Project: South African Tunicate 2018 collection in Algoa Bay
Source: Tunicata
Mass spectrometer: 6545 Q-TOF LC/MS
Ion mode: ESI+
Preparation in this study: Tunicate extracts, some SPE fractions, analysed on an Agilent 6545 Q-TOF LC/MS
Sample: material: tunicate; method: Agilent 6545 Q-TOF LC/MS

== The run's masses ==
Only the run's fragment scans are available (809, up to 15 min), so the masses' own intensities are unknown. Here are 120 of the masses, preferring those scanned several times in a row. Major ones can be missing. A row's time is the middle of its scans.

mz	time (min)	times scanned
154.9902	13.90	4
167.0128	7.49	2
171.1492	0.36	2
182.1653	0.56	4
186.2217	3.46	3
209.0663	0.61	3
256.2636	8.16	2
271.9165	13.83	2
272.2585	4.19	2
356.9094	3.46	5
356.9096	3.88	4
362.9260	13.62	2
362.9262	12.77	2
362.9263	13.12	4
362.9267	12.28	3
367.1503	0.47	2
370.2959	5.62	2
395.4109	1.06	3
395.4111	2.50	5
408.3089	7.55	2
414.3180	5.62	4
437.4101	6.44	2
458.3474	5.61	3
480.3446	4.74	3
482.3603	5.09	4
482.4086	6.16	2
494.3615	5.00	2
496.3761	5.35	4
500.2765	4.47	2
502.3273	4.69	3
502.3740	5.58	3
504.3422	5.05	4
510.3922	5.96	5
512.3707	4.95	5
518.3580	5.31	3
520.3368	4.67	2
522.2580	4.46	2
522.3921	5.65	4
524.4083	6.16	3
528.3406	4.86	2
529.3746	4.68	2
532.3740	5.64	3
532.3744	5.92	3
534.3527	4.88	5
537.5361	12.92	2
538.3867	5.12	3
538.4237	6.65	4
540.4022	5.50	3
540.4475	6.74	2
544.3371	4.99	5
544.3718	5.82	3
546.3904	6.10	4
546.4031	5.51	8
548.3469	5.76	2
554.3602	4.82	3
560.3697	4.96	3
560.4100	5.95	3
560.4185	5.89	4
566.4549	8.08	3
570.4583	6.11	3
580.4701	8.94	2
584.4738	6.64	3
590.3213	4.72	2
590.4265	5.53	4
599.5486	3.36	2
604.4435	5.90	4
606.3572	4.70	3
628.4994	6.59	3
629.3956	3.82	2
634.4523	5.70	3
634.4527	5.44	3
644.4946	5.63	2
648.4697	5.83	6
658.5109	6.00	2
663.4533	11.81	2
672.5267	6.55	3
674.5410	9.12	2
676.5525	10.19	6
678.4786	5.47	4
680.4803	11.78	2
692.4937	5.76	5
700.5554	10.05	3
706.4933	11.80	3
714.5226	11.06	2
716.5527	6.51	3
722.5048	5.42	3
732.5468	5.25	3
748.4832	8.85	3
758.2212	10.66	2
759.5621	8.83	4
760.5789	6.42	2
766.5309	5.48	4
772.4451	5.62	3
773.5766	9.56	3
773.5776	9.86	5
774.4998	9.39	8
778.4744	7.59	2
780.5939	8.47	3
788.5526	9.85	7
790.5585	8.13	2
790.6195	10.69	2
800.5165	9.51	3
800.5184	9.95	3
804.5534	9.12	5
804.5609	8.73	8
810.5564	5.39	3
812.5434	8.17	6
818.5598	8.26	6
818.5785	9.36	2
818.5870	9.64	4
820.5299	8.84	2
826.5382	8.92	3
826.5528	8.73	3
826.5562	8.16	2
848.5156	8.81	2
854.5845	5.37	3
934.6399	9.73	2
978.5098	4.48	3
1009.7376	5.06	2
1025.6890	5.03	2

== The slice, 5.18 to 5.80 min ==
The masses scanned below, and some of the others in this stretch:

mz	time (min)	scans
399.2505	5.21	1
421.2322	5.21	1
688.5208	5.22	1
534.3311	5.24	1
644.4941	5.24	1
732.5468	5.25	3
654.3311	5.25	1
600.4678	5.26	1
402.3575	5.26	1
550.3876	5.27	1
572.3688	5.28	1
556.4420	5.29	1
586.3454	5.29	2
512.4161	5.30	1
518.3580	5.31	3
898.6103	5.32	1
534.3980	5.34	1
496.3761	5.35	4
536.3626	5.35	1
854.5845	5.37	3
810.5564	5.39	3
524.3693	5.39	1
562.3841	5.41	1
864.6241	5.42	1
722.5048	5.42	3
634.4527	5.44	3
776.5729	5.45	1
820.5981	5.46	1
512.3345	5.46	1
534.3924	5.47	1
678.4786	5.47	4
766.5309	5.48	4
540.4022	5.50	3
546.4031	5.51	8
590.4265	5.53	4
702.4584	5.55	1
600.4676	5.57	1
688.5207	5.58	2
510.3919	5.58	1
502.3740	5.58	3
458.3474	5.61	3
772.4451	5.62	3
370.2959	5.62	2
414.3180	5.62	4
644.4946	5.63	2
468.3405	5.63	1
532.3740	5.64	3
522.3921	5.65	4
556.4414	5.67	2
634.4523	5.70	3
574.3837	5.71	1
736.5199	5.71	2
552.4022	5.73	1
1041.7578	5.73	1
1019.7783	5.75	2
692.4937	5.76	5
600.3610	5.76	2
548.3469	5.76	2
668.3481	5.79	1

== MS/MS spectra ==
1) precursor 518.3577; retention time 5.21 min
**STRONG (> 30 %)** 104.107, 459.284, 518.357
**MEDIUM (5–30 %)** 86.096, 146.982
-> Likely the lipid LPC O-17:0 (C25H54NO6P, [M+Na]+). (p = 0.74).
Assigned peaks: 86.096 C5H12N+; 104.107 C5H14NO+; 146.982 C2H5NaO4P+; 459.284 C22H45NaO6P+ (C3H9N lost); 518.357 precursor

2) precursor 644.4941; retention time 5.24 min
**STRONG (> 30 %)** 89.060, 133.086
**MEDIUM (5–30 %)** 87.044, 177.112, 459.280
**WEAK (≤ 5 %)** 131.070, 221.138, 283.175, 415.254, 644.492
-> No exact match. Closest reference: Polidocanol, CCCCCCCCCCCCOCCOCCOCCOCCOCCOCCOCCOCCOCCO ([M+NH4]+ 600.4681), shifted by +44.0262 (+C2H4O). That gives C32H66O11 ([M+NH4]+). The scaffold is a hypothesis.
Assigned peaks: 87.044 C4H7O2+; 89.060 C4H9O2+; 131.070 C6H11O3+; 133.086 C6H13O3+; 177.112 C8H17O4+; 221.138 C10H21O5+; 283.175 C12H27O7+; 415.254 C18H39O10+; 459.280 C20H43O11+; 644.492 precursor

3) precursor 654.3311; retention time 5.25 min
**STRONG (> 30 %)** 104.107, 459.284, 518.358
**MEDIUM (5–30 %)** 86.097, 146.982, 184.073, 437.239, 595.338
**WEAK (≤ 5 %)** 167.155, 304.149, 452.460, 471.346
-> By mass alone: 104.107 C5H14NO+, 86.097 C5H12N+. Possible markers: 104.107 (choline).

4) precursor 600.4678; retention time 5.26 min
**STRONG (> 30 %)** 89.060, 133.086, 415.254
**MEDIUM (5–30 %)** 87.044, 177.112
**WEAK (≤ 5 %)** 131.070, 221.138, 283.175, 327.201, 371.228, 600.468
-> [M+NH4]+ of C30H62O10; probably Polidocanol, CCCCCCCCCCCCOCCOCCOCCOCCOCCOCCOCCOCCOCCO or a near isomer. (p = 0.86).
Assigned peaks: 87.044 C4H7O2+; 89.060 C4H9O2+; 133.086 C6H13O3+; 177.112 C8H17O4+; 221.138 C10H21O5+; 415.254 C18H39O10+; 600.468 precursor

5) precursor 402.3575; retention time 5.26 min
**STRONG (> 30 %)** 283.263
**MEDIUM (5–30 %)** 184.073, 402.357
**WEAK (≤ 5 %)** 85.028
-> Formula candidates: C23H48NO4+ 0.82.

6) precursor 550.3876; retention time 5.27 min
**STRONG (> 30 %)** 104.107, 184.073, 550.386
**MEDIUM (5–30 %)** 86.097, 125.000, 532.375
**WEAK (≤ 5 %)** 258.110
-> lysophosphatidylcholine; LPC 20:1; C28H56NO7P; [M+H]+.
Assigned peaks: 86.097 C5H12N+; 104.107 C5H14NO+; 125.000 C2H6O4P+; 532.375 C28H55NO6P+ (H2O lost); 550.386 precursor

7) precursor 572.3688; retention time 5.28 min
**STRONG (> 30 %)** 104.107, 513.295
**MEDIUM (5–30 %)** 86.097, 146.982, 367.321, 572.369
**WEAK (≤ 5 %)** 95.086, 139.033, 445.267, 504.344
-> Appears at about the same time as scan 6, and the two masses fit one molecule, C28H56NO7P, as [M+H]+ there and [M+Na]+ here. That would make the ion C28H56NNaO7P+.
Assigned peaks: 86.097 C5H12N+; 104.107 C5H14NO+; 146.982 C2H5NaO4P+; 367.321 C23H43O3+; 513.295 C25H47NaO7P+ (C3H9N lost); 572.369 precursor

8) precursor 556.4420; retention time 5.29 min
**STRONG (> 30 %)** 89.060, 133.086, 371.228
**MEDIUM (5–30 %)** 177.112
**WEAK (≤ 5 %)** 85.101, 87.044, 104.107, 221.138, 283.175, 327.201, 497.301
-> [M+NH4]+ of C28H58O9; probably Octaethylene glycol monododecyl ether, CCCCCCCCCCCCOCCOCCOCCOCCOCCOCCOCCOCCO or a near isomer. (p = 0.74).
Assigned peaks: 89.060 C4H9O2+; 133.086 C6H13O3+; 177.112 C8H17O4+; 371.228 C16H35O9+

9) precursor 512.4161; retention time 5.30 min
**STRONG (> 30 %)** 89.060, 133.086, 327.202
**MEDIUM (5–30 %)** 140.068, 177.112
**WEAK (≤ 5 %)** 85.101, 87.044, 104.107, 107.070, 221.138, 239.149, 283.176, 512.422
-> Likely formula C26H54O8 ([M+NH4]+, ion C26H58NO8+). (p = 0.96).
Assigned peaks: 89.060 C4H9O2+; 133.086 C6H13O3+; 177.112 C8H17O4+; 283.176 C12H27O7+; 327.202 C14H31O8+

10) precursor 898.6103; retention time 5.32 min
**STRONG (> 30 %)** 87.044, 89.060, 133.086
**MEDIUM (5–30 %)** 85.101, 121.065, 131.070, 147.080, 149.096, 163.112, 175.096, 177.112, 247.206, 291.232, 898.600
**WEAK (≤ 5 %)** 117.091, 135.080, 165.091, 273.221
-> Tentatively CCCCCCCCCc1ccc(OCCOCCOCCOCCOCCOCCOCCOCCOCCOCCOCCOCCOCCOCCOCCO)cc1 or a related isomer (C45H84O16, [M+NH4]+). (p = 0.52).
Assigned peaks: 85.101 C6H13+; 87.044 C4H7O2+; 89.060 C4H9O2+; 117.091 C6H13O2+; 121.065 C8H9O+; 131.070 C6H11O3+; 133.086 C6H13O3+; 147.080 C10H11O+; 149.096 C10H13O+; 163.112 C11H15O+; 165.091 C10H13O2+; 175.096 C8H15O4+; 177.112 C8H17O4+; 247.206 C17H27O+; 291.232 C19H31O2+; 898.600 precursor
Possible structures for C45H84O16 [M+NH4]+ (probability): CCCCCCCCCc1ccc(OCCOCCOCCOCCOCCOCCOCCOCCOCCOCCOCCOCCOCCOCCOCCO)cc1 0.39; CCC(C)CCC(CC)c1ccc(OCCOCCOCCOCCOCCOCCOCCOCCOCCOCCOCCOCCOCCOCCOCCO)cc1 0.04; not listed 0.57

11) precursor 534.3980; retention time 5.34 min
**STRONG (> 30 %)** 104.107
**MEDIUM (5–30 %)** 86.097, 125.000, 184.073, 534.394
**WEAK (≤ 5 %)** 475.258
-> The ion is C26H57NNaO8+. Another ion of the same compound would help confirm this. (p = 0.96).
Assigned peaks: 86.097 C5H12N+; 104.107 C5H14NO+; 534.394 precursor

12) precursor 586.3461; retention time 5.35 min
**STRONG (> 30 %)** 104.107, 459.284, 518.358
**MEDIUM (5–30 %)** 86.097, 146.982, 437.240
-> By mass alone: 104.107 C5H14NO+, 86.097 C5H12N+. Possible markers: 104.107 (choline), 86.097 (leucine or isoleucine immonium).

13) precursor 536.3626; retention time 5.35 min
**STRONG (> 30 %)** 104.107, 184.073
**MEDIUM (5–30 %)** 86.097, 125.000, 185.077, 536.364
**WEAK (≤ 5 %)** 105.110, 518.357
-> By mass alone: 104.107 C5H14NO+, 86.097 C5H12N+. Possible markers: 104.107 (choline).

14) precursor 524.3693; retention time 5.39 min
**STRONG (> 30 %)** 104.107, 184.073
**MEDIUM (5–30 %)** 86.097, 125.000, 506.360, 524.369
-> [M+H]+ of LPC 18:0, C26H54NO7P (rule-based lipid annotation).
Assigned peaks: 86.097 C5H12N+; 104.107 C5H14NO+; 125.000 C2H6O4P+; 506.360 C26H53NO6P+ (H2O lost); 524.369 precursor

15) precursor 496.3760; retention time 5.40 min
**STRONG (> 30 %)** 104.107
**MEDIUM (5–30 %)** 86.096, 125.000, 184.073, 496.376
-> Appears at about the same time as scan 1, and the two masses fit one molecule, C25H54NO6P, as [M+Na]+ there and [M+H]+ here. Likely the lipid LPC O-17:0 (C25H54NO6P, [M+H]+). (p = 0.80).
Assigned peaks: 86.096 C5H12N+; 104.107 C5H14NO+; 125.000 C2H6O4P+; 496.376 precursor

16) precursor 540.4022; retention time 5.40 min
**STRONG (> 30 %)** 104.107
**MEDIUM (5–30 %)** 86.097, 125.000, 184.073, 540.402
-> The ion is C27H59NO7P+. (p = 1.00).
Assigned peaks: 86.097 C5H12N+; 104.107 C5H14NO+; 125.000 C2H6O4P+; 540.402 precursor

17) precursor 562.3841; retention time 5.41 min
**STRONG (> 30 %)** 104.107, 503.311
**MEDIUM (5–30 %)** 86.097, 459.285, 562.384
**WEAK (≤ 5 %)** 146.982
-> Likely formula C27H58NO7P ([M+Na]+, ion C27H58NNaO7P+). (p = 0.99).
Assigned peaks: 86.097 C5H12N+; 104.107 C5H14NO+; 459.285 C22H45NaO6P+; 503.311 C24H49NaO7P+ (C3H9N lost); 562.384 precursor

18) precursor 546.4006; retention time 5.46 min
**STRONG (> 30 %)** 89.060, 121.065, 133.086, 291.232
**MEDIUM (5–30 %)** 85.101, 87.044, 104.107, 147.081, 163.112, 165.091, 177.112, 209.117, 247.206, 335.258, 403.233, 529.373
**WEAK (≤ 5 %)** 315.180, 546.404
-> The ion is C29H56NO8+. (p = 1.00).
Assigned peaks: 85.101 C6H13+; 87.044 C4H7O2+; 121.065 C8H9O+; 147.081 C10H11O+; 163.112 C11H15O+; 165.091 C10H13O2+; 209.117 C12H17O3+; 247.206 C17H27O+; 291.232 C19H31O2+; 315.180 C16H27O6+; 403.233 C20H35O8+; 529.373 C29H53O8+ (NH3 lost); 546.404 precursor

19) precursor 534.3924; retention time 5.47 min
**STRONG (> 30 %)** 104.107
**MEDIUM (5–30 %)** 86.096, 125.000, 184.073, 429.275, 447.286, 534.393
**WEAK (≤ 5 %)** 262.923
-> The ion is C28H57NO6P+. (p = 0.99).
Assigned peaks: 86.096 C5H12N+; 104.107 C5H14NO+; 125.000 C2H6O4P+; 447.286 C23H44O6P+ (C5H13N lost); 534.393 precursor

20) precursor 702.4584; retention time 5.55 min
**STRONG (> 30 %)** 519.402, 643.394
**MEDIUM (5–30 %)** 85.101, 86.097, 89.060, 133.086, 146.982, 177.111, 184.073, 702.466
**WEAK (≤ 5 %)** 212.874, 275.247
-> By mass alone: 89.060 C4H9O2+, 86.097 C5H12N+, 85.101 C6H13+. Possible markers: 89.060 (polyethylene glycol unit).

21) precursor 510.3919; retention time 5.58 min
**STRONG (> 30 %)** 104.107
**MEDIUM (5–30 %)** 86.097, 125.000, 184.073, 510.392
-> Likely the lipid LPC O-18:0 (C26H56NO6P, [M+H]+). (p = 0.77).
Assigned peaks: 86.097 C5H12N+; 104.107 C5H14NO+; 125.000 C2H6O4P+; 510.392 precursor

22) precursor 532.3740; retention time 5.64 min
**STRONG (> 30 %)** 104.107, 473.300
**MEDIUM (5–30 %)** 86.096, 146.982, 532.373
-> Comes out with scan 21, and the two masses fit one molecule, C26H56NO6P, as [M+H]+ there and [M+Na]+ here. Likely the lipid LPC O-18:0 (C26H56NO6P, [M+Na]+). (p = 0.84).
Assigned peaks: 86.096 C5H12N+; 104.107 C5H14NO+; 146.982 C2H5NaO4P+; 473.300 C23H47NaO6P+ (C3H9N lost); 532.373 precursor

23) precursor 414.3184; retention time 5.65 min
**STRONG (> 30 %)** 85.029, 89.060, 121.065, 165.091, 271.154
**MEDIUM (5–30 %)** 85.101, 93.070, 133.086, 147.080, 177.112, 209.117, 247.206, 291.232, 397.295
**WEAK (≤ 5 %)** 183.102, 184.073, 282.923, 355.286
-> Likely formula C23H40O5 ([M+NH4]+, ion C23H44NO5+). A better scan would help confirm this. (p = 0.84).
Assigned peaks: 85.029 C4H5O2+; 85.101 C6H13+; 93.070 C7H9+; 121.065 C8H9O+; 147.080 C10H11O+; 165.091 C10H13O2+; 183.102 C10H15O3+; 209.117 C12H17O3+; 271.154 C14H23O5+; 397.295 C23H41O5+ (NH3 lost)

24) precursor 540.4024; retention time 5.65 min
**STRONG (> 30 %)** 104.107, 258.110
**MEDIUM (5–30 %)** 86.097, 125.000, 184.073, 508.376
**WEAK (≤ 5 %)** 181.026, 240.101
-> Ion formula probably C27H59NO7P+. Another ion of the same compound would help confirm this. (p = 0.63).
Assigned peaks: 86.097 C5H12N+; 104.107 C5H14NO+; 125.000 C2H6O4P+; 258.110 C8H21NO6P+; 508.376 C26H55NO6P+ (CH4O lost)

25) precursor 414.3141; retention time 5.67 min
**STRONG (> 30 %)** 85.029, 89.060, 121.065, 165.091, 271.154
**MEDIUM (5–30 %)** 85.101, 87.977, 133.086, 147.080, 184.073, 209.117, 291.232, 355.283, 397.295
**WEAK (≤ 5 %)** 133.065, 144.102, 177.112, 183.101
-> By mass alone: 89.060 C4H9O2+, 85.101 C6H13+, 85.029 C4H5O2+. Possible markers: 89.060 (polyethylene glycol unit).

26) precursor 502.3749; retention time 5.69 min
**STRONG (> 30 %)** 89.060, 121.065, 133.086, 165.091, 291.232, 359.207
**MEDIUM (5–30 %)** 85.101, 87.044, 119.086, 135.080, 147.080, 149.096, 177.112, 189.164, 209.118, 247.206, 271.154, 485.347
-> Likely formula C27H48O7 ([M+NH4]+, ion C27H52NO7+). (p = 1.00). Likely class: Benzene and substituted derivatives.
Assigned peaks: 85.101 C6H13+; 87.044 C4H7O2+; 119.086 C9H11+; 121.065 C8H9O+; 135.080 C9H11O+; 147.080 C10H11O+; 149.096 C10H13O+; 165.091 C10H13O2+; 189.164 C14H21+; 209.118 C12H17O3+; 247.206 C17H27O+; 271.154 C14H23O5+; 359.207 C18H31O7+; 485.347 C27H49O7+ (NH3 lost)
Possible structures for C27H48O7 [M+NH4]+ (probability): CCCCCCC(C)(C)c1ccc(OCCOCCOCCOCCOCCOCCO)cc1 0.21; CCCCCCCCCc1ccc(OCCOCCOCCOCCOCCOCCO)cc1 0.14; not listed 0.65

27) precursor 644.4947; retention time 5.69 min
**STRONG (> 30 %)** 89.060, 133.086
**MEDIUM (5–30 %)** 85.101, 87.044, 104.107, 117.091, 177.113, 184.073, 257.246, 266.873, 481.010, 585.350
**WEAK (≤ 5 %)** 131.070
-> Tentatively CCCCCCCCCCCCOCCOCCOCCOCCOCCOCCOCCOCCOCCOCCO or a related isomer (C32H66O11, [M+NH4]+). (p = 0.62).
Assigned peaks: 85.101 C6H13+; 87.044 C4H7O2+; 89.060 C4H9O2+; 117.091 C6H13O2+; 131.070 C6H11O3+; 133.086 C6H13O3+; 177.113 C8H17O4+; 257.246 C16H33O2+

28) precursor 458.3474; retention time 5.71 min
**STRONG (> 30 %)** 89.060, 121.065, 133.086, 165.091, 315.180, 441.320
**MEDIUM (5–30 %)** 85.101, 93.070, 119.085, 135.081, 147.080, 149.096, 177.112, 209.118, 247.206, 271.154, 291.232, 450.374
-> Likely formula C25H44O6 ([M+NH4]+, ion C25H48NO6+). (p = 1.00).
Assigned peaks: 85.101 C6H13+; 93.070 C7H9+; 119.085 C9H11+; 121.065 C8H9O+; 135.081 C9H11O+; 147.080 C10H11O+; 149.096 C10H13O+; 165.091 C10H13O2+; 209.118 C12H17O3+; 247.206 C17H27O+; 271.154 C14H23O5+; 315.180 C16H27O6+; 441.320 C25H45O6+ (NH3 lost)
Possible structures for C25H44O6 [M+NH4]+ (probability): CCCCCCC(C)(C)c1ccc(OCCOCCOCCOCCOCCO)cc1 0.28; CCCCCCCCCc1ccc(OCCOCCOCCOCCOCCO)cc1 0.14; not listed 0.58

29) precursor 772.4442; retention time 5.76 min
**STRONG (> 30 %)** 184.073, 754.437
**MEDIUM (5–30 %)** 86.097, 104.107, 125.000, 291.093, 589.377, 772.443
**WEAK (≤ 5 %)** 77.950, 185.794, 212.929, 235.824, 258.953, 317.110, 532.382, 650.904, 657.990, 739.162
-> Neutral losses: H2O to 754.437. By mass alone: 104.107 C5H14NO+, 86.097 C5H12N+. Possible markers: 104.107 (choline).

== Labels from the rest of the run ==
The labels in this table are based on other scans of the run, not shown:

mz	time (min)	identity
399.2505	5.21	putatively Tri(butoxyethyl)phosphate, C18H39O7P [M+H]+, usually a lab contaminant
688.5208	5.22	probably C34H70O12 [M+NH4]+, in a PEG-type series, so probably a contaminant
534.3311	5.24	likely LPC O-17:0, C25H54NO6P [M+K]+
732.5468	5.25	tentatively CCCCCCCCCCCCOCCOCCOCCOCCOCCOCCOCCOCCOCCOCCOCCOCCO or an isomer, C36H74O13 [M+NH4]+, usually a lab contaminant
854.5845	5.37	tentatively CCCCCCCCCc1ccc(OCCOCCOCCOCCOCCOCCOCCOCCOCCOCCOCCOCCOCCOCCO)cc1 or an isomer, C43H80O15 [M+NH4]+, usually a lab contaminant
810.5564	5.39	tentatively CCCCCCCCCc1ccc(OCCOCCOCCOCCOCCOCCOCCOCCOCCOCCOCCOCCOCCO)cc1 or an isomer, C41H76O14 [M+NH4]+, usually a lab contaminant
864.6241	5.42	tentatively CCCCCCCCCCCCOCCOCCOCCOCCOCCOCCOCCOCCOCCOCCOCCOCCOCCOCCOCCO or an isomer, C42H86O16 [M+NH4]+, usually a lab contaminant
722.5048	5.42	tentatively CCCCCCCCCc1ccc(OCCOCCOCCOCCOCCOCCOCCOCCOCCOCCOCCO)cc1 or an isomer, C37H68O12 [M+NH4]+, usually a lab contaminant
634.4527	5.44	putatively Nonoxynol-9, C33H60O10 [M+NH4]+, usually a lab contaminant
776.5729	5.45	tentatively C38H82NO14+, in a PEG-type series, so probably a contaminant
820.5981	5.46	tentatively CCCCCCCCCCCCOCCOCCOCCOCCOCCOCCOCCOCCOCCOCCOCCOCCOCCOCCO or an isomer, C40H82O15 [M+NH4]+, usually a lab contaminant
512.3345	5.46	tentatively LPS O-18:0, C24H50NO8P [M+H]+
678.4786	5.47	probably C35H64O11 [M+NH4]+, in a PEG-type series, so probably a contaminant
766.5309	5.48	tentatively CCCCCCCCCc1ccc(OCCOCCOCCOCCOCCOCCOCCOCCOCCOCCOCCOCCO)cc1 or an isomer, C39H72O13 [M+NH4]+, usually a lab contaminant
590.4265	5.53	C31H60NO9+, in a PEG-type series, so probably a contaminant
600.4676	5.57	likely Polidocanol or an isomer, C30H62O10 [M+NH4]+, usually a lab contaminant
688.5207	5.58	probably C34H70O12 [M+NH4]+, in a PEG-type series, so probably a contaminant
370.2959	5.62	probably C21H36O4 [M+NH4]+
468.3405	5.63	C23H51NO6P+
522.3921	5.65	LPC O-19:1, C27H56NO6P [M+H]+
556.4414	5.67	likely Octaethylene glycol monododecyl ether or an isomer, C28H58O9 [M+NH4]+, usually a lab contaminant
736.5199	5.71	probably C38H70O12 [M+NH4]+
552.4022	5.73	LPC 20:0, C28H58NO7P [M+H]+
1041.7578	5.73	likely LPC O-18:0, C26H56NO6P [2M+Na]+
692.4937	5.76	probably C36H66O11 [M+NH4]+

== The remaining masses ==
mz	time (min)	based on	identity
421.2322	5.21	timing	probably [M+Na]+ of the molecule that gives 399.2505 (putatively Tri(butoxyethyl)phosphate), usually a lab contaminant
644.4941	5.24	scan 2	probably C32H66O11 [M+NH4]+, in a PEG-type series, so probably a contaminant
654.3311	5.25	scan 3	unknown
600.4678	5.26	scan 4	likely Polidocanol or an isomer, C30H62O10 [M+NH4]+, usually a lab contaminant
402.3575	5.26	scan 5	unknown
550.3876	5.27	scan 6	LPC 20:1, C28H56NO7P [M+H]+
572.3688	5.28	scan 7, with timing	probably [M+Na]+ of the molecule that gives 550.3876 (LPC 20:1)
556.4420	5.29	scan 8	likely Octaethylene glycol monododecyl ether or an isomer, C28H58O9 [M+NH4]+, usually a lab contaminant
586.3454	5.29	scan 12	unknown
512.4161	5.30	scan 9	probably C26H54O8 [M+NH4]+, in a PEG-type series, so probably a contaminant
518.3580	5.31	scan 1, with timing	probably [M+Na]+ of the molecule that gives 496.3761 (likely LPC O-17:0)
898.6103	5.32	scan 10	tentatively CCCCCCCCCc1ccc(OCCOCCOCCOCCOCCOCCOCCOCCOCCOCCOCCOCCOCCOCCOCCO)cc1 or an isomer, C45H84O16 [M+NH4]+, usually a lab contaminant
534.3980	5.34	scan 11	probably C26H57NNaO8+
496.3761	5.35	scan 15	likely LPC O-17:0, C25H54NO6P [M+H]+
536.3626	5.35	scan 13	unknown
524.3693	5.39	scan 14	LPC 18:0, C26H54NO7P [M+H]+
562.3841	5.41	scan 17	probably C27H58NO7P [M+Na]+
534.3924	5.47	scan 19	C28H57NO6P+
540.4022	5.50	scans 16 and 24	C27H59NO7P+
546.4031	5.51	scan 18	C29H56NO8+, in a PEG-type series, so probably a contaminant
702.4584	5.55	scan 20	unknown
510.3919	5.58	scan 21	likely LPC O-18:0, C26H56NO6P [M+H]+
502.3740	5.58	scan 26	probably C27H48O7 [M+NH4]+, in a PEG-type series, so probably a contaminant
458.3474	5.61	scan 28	probably C25H44O6 [M+NH4]+, in a PEG-type series, so probably a contaminant
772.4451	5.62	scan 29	unknown
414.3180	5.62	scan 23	probably C23H40O5 [M+NH4]+, in a PEG-type series, so probably a contaminant
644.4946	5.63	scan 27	tentatively CCCCCCCCCCCCOCCOCCOCCOCCOCCOCCOCCOCCOCCOCCO or an isomer, C32H66O11 [M+NH4]+, usually a lab contaminant
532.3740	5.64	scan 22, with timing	probably [M+Na]+ of the molecule that gives 510.3919 (likely LPC O-18:0)
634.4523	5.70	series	probably a PEG-type polymer or detergent, in a series 44.026 Da apart in neutral mass
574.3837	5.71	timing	probably [M+Na]+ of the molecule that gives 552.4022 (LPC 20:0)
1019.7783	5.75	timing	probably [2M+H]+ of the molecule that gives 1041.7578 (likely LPC O-18:0)
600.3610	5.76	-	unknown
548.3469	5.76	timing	probably [M+K]+ of the molecule that gives 1041.7578 (likely LPC O-18:0)
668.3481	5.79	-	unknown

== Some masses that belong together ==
- At 5.21 min, 2 masses probably come from one molecule, putatively Tri(butoxyethyl)phosphate (C18H39O7P), usually a lab contaminant: 399.2505 [M+H]+ and 421.2322 [M+Na]+.
- At 5.27 min, 2 masses probably come from one molecule, LPC 20:1 (C28H56NO7P): 550.3876 [M+H]+ and 572.3688 [M+Na]+.
- At 5.35 min, 2 masses probably come from one molecule, likely LPC O-17:0 (C25H54NO6P): 496.3761 [M+H]+ and 518.3580 [M+Na]+.
- At 5.58 min, 2 masses probably come from one molecule, likely LPC O-18:0 (C26H56NO6P): 510.3919 [M+H]+ and 532.3740 [M+Na]+.
- At 5.73 min, 2 masses probably come from one molecule, LPC 20:0 (C28H58NO7P): 552.4022 [M+H]+ and 574.3837 [M+Na]+.
- At 5.73 min, 3 masses probably come from one molecule, likely LPC O-18:0 (C26H56NO6P): 1041.7578 [2M+Na]+, 548.3469 [M+K]+ and 1019.7783 [2M+H]+.